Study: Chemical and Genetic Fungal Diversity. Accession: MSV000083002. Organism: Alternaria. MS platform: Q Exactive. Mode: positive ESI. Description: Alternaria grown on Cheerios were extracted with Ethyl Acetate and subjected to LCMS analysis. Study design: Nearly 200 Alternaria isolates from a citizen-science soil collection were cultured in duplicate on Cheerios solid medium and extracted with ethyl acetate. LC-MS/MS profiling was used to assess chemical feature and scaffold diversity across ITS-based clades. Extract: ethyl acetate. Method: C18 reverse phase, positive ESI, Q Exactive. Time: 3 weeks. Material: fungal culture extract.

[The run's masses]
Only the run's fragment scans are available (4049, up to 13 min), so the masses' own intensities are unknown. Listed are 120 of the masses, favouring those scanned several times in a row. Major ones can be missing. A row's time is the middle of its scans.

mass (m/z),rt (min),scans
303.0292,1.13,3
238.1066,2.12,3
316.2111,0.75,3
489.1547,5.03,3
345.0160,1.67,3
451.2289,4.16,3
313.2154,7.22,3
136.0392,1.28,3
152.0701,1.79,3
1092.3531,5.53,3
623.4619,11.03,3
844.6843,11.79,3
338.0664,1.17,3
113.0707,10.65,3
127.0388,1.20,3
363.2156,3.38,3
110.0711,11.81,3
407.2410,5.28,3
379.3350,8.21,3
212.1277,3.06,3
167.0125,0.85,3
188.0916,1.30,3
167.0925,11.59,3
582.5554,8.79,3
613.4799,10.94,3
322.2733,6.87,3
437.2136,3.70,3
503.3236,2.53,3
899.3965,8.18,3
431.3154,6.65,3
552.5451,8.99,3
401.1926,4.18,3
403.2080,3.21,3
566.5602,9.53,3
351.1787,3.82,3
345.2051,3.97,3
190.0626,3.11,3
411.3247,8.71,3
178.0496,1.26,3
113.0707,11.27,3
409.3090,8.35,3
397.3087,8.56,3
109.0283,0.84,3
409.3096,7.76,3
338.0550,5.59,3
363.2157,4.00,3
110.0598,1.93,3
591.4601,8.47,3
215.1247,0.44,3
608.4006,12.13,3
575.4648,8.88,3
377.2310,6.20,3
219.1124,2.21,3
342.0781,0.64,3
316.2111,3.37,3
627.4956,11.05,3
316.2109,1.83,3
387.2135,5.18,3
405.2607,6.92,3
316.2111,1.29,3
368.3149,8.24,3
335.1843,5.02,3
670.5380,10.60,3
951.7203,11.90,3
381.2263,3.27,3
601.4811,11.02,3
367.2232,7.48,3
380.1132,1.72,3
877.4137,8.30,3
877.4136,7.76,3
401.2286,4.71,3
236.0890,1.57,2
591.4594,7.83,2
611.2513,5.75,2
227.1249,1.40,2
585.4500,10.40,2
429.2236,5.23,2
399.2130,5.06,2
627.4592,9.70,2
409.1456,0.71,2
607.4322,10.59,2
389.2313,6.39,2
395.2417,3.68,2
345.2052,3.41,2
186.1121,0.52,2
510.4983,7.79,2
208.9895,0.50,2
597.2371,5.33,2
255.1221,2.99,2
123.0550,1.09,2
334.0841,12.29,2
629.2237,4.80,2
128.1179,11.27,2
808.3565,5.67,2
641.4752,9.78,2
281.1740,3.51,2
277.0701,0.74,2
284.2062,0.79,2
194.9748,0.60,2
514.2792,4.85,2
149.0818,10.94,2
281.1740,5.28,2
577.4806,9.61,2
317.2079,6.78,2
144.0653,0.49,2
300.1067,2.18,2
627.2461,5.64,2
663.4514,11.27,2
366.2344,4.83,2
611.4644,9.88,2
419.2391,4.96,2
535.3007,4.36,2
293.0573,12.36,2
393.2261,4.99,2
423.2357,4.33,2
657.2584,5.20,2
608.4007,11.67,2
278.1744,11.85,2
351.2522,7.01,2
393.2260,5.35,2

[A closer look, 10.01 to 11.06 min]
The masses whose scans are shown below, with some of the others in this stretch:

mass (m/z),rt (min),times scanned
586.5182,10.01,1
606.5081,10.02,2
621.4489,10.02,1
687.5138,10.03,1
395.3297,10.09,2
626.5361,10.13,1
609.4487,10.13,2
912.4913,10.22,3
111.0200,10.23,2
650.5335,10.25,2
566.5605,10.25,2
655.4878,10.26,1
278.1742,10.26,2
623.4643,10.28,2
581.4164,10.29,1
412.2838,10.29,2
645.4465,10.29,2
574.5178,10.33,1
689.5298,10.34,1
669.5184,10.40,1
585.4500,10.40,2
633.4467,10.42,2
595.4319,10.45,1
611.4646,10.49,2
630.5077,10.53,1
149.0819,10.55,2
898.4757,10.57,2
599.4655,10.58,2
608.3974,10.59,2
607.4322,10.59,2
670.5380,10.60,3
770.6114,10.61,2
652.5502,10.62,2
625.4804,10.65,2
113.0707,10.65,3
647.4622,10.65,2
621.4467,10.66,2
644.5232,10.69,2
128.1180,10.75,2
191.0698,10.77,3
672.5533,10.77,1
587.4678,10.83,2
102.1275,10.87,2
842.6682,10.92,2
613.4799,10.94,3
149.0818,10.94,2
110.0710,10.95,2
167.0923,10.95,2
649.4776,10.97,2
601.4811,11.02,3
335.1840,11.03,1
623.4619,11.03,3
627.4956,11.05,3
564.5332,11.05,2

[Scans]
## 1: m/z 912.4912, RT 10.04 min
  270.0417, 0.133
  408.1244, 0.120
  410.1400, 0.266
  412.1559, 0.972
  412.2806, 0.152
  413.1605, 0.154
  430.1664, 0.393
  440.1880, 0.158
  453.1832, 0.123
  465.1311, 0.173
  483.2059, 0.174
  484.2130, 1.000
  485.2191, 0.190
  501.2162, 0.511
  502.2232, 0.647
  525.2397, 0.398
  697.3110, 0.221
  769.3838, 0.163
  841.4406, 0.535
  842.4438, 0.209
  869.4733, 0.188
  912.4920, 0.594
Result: Ion formula probably C46H74NO17+. This ion alone may not settle the call. (p = 0.64)

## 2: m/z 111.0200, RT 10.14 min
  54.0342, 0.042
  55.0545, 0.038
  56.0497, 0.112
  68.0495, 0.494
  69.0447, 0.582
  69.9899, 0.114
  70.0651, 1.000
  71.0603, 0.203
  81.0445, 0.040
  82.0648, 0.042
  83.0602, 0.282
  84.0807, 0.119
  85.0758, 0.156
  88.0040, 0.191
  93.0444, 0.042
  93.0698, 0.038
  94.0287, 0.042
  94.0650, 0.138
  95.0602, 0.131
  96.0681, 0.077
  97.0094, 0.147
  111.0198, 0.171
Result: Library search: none. No confident formula.

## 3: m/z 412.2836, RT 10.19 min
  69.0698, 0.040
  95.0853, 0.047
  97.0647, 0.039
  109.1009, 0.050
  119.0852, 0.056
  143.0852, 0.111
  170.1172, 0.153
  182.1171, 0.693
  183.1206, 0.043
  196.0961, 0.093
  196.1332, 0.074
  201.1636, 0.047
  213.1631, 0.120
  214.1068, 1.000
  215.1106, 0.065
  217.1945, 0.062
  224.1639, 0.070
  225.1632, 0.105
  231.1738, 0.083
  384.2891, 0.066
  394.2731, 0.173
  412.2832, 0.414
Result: Ion formula C26H38NO3+; adduct and structure open. (p = 0.99) Class: Prenol lipids.

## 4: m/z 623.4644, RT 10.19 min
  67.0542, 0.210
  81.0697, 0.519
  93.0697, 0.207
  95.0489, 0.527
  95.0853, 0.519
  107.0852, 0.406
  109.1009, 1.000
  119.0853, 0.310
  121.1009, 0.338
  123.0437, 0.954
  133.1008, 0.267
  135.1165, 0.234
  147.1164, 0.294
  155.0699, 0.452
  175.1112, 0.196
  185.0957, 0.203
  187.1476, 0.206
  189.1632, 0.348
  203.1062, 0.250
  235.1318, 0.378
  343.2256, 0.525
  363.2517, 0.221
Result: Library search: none. Ranked ion formulas (unconfirmed): C40H63O5+ 0.38. Fragments with one fitting formula: 123.0437 C7H7O2+, 109.1009 C8H13+, 95.0853 C7H11+, 95.0489 C6H7O+, 81.0697 C6H9+.

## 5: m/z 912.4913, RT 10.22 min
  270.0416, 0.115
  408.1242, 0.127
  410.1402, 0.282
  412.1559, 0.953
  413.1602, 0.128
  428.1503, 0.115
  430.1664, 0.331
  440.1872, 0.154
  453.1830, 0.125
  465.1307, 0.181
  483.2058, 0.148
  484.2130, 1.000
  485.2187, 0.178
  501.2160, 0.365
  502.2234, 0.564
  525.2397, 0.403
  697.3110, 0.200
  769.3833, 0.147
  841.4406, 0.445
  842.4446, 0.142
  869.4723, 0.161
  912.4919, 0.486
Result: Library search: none. No confident formula.

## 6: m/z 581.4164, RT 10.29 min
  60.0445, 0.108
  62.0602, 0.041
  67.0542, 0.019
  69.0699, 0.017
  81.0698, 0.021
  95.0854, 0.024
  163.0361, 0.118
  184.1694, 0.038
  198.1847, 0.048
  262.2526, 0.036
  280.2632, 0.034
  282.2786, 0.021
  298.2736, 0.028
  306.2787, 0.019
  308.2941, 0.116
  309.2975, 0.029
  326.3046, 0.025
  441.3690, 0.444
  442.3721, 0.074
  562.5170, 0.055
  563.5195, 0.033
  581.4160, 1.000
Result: Ion formula C35H58NaO5+; adduct and structure open. This ion alone may not settle the call. (p = 0.96)

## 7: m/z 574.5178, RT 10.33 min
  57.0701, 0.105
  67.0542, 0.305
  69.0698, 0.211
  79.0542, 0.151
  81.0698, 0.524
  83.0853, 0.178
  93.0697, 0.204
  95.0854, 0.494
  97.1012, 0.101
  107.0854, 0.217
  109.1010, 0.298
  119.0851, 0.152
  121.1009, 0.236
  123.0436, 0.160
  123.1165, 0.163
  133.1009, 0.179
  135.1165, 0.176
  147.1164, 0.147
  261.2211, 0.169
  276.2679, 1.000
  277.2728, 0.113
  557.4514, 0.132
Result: Likely the lipid Cer 37:4;O2 (C37H67NO3, [M+H]+). (p = 0.83)

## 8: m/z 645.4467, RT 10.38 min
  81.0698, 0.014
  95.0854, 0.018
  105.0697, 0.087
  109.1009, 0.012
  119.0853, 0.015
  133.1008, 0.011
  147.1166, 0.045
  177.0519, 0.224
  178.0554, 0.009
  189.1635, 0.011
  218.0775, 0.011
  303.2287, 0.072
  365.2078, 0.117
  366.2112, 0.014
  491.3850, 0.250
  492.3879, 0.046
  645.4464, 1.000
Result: Ion formula probably C40H62NaO5+. (p = 0.51)

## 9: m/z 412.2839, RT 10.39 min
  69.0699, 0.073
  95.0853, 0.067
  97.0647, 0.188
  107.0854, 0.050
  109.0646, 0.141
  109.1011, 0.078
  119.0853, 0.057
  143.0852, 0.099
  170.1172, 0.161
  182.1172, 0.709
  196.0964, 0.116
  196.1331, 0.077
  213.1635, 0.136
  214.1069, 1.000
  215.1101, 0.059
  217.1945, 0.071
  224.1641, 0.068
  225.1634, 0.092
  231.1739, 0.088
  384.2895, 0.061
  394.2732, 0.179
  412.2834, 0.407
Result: Ion formula C26H38NO3+; adduct and structure open. (p = 0.99) Class: Prenol lipids.

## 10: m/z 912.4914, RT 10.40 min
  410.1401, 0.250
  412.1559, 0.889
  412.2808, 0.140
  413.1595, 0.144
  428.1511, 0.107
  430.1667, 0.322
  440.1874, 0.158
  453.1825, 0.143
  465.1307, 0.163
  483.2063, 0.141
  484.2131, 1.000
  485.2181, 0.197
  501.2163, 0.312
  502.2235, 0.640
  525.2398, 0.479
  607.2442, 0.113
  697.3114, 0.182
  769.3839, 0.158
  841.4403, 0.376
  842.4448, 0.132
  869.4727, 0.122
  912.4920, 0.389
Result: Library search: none. No confident formula.

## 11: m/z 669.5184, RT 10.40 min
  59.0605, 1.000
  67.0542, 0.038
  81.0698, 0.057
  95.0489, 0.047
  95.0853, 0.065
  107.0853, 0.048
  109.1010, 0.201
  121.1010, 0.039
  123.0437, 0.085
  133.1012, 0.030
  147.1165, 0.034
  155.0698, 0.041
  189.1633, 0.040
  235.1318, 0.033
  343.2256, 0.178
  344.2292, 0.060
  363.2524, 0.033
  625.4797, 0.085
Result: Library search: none. Ranked ion formulas (unconfirmed): C41H69N2O5+ 0.42. Fragments with one fitting formula: 123.0437 C7H7O2+, 109.1010 C8H13+, 95.0853 C7H11+, 81.0698 C6H9+, 59.0605 C2H7N2+.

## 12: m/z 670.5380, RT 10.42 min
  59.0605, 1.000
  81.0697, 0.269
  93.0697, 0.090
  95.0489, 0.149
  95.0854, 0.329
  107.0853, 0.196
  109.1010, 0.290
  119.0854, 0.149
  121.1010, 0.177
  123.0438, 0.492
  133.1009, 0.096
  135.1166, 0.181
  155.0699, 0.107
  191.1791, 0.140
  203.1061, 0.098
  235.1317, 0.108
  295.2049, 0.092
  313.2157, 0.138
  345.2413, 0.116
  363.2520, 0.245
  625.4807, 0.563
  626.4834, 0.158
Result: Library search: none. No confident formula. Mass differences fit C2H7N to 625.4807. Fragments with one fitting formula: 123.0438 C7H7O2+, 109.1010 C8H13+, 95.0854 C7H11+, 81.0697 C6H9+, 59.0605 C2H7N2+.

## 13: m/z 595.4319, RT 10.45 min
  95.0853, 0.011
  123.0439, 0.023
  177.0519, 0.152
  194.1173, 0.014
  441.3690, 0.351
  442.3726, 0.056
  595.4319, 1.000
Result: Ion formula C36H60NaO5+; adduct and structure open. This ion alone may not settle the call. (p = 0.92)

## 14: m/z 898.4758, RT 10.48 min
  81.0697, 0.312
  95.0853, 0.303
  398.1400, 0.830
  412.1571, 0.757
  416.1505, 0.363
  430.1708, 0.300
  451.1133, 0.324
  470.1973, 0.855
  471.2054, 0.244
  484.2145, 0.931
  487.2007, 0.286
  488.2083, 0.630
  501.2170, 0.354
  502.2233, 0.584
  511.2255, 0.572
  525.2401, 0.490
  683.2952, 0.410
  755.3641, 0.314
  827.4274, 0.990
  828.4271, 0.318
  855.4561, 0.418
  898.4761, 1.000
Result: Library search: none. No confident formula. Fragments with one fitting formula: 95.0853 C7H11+, 81.0697 C6H9+.

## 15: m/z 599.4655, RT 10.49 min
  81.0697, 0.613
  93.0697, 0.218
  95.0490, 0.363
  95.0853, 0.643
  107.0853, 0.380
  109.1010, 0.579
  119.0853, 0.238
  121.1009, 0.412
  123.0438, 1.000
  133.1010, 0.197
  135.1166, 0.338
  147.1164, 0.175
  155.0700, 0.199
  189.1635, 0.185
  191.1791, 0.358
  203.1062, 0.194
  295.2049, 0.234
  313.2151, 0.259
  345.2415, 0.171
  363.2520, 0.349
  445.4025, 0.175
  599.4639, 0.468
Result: Ion formula C38H63O5+; adduct and structure open. (p = 0.96) Class: Prenol lipids.

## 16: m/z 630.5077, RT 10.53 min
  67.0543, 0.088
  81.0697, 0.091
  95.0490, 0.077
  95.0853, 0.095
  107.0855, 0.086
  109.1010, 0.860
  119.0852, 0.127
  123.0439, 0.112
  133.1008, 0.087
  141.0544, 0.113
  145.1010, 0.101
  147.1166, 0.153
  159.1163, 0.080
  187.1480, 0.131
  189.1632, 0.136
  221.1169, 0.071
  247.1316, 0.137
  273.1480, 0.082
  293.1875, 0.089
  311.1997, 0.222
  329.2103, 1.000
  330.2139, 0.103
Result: Ion C39H68NO5+, likely [M+NH4]+ of C39H64O5; structure open. (p = 0.81)

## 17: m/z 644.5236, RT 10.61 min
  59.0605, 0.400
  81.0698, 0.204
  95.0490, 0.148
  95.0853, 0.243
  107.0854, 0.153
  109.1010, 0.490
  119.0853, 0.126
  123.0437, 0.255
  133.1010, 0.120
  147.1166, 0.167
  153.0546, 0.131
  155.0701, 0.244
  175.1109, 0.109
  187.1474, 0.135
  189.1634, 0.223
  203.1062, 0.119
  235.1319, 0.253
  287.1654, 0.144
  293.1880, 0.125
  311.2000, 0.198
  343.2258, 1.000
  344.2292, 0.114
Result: Ion C40H70NO5+, likely [M+NH4]+ of C40H66O5; structure open. (p = 0.98) Class: Prenol lipids.

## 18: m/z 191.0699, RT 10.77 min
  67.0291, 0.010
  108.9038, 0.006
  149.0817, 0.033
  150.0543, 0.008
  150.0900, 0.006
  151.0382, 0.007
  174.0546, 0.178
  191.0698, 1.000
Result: Ion formula probably C11H11O3+. This ion alone may not settle the call.

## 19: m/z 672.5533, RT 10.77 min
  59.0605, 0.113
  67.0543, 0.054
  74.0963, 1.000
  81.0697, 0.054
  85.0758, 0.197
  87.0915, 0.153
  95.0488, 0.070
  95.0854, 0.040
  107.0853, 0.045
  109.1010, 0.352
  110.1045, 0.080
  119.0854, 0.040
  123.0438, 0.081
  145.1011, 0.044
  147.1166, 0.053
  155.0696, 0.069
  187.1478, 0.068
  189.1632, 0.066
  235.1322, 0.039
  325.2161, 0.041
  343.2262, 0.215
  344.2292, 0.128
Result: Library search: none. No confident formula. Fragments with one fitting formula: 109.1010 C8H13+, 87.0915 C4H11N2+, 85.0758 C4H9N2+, 74.0963 C4H12N+, 59.0605 C2H7N2+.

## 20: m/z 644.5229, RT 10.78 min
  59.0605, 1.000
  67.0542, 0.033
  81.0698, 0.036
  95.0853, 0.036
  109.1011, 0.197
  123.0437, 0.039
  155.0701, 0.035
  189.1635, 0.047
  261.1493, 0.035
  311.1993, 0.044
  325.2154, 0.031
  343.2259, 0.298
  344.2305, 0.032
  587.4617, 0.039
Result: Ion C40H70NO5+, likely [M+NH4]+ of C40H66O5; structure open. Much of the strong signal is not assigned to this ion.

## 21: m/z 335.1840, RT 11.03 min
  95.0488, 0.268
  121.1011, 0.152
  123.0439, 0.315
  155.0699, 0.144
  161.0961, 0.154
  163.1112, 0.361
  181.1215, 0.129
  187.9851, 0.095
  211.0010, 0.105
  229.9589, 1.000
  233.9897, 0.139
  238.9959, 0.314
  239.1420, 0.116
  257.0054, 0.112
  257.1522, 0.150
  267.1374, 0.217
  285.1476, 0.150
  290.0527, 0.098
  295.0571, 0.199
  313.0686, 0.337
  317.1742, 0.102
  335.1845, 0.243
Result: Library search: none. No confident formula. Mass differences fit H2O to 317.1742. Fragments with one fitting formula: 163.1112 C11H15O+, 155.0699 C8H11O3+, 123.0439 C7H7O2+, 95.0488 C6H7O+.

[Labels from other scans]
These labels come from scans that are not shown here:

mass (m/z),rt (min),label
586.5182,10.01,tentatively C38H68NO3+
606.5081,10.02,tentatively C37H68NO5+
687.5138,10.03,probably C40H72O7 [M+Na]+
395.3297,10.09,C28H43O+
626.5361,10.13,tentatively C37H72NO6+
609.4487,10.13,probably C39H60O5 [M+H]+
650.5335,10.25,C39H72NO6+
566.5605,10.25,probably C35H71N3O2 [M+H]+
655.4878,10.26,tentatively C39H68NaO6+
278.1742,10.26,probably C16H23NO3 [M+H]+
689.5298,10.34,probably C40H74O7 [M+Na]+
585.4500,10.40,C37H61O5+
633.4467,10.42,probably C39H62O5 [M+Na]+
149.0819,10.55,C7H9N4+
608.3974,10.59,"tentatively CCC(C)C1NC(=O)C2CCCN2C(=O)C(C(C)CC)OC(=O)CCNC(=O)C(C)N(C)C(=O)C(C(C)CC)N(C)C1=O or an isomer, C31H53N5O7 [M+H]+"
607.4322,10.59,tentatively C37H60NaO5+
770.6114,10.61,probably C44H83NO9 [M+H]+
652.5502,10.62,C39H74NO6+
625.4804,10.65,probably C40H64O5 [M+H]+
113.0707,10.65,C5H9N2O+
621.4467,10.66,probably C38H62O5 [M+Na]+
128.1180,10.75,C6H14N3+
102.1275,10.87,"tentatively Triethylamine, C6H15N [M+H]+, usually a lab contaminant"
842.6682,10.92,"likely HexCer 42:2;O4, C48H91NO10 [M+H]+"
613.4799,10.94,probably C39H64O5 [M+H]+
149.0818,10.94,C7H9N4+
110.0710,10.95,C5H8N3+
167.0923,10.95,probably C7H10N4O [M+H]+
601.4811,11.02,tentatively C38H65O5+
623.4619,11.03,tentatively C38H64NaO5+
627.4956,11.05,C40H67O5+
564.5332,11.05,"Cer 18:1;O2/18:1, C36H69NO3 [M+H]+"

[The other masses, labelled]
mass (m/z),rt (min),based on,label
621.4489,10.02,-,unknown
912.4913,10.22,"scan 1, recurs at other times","tentatively C46H74NO17+ (perhaps background, or a peak's tail)"
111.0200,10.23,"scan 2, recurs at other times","unknown (perhaps background, or a peak's tail)"
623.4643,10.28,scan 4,unknown
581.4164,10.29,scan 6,probably C35H58NaO5+
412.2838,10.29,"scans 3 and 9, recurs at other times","C26H38NO3+ (perhaps background, or a peak's tail)"
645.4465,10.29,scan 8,tentatively C40H62NaO5+
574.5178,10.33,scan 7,"likely Cer 37:4;O2, C37H67NO3 [M+H]+"
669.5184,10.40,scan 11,unknown
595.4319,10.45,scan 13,probably C36H60NaO5+
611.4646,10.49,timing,probably [M+H]+ of the molecule that gives 633.4467 (C39H62O5)
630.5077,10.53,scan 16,probably C39H64O5 [M+NH4]+
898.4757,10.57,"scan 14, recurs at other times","unknown (perhaps background, or a peak's tail)"
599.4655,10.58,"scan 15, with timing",probably [M+H]+ of the molecule that gives 621.4467 (C38H62O5)
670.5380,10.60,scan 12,unknown
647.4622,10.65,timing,probably [M+Na]+ of the molecule that gives 625.4804 (C40H64O5)
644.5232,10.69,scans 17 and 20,probably C40H66O5 [M+NH4]+
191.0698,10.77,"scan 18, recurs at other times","tentatively C11H11O3+ (perhaps background, or a peak's tail)"
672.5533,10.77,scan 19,unknown
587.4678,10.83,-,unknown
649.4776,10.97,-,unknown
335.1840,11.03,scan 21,unknown

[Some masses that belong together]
- At 10.42 min, 2 masses probably come from one molecule, C39H62O5: 633.4467 [M+Na]+ and 611.4646 [M+H]+.
- At 10.65 min, 2 masses probably come from one molecule, C40H64O5: 625.4804 [M+H]+ and 647.4622 [M+Na]+.
- At 10.66 min, 2 masses probably come from one molecule, C38H62O5: 621.4467 [M+Na]+ and 599.4655 [M+H]+.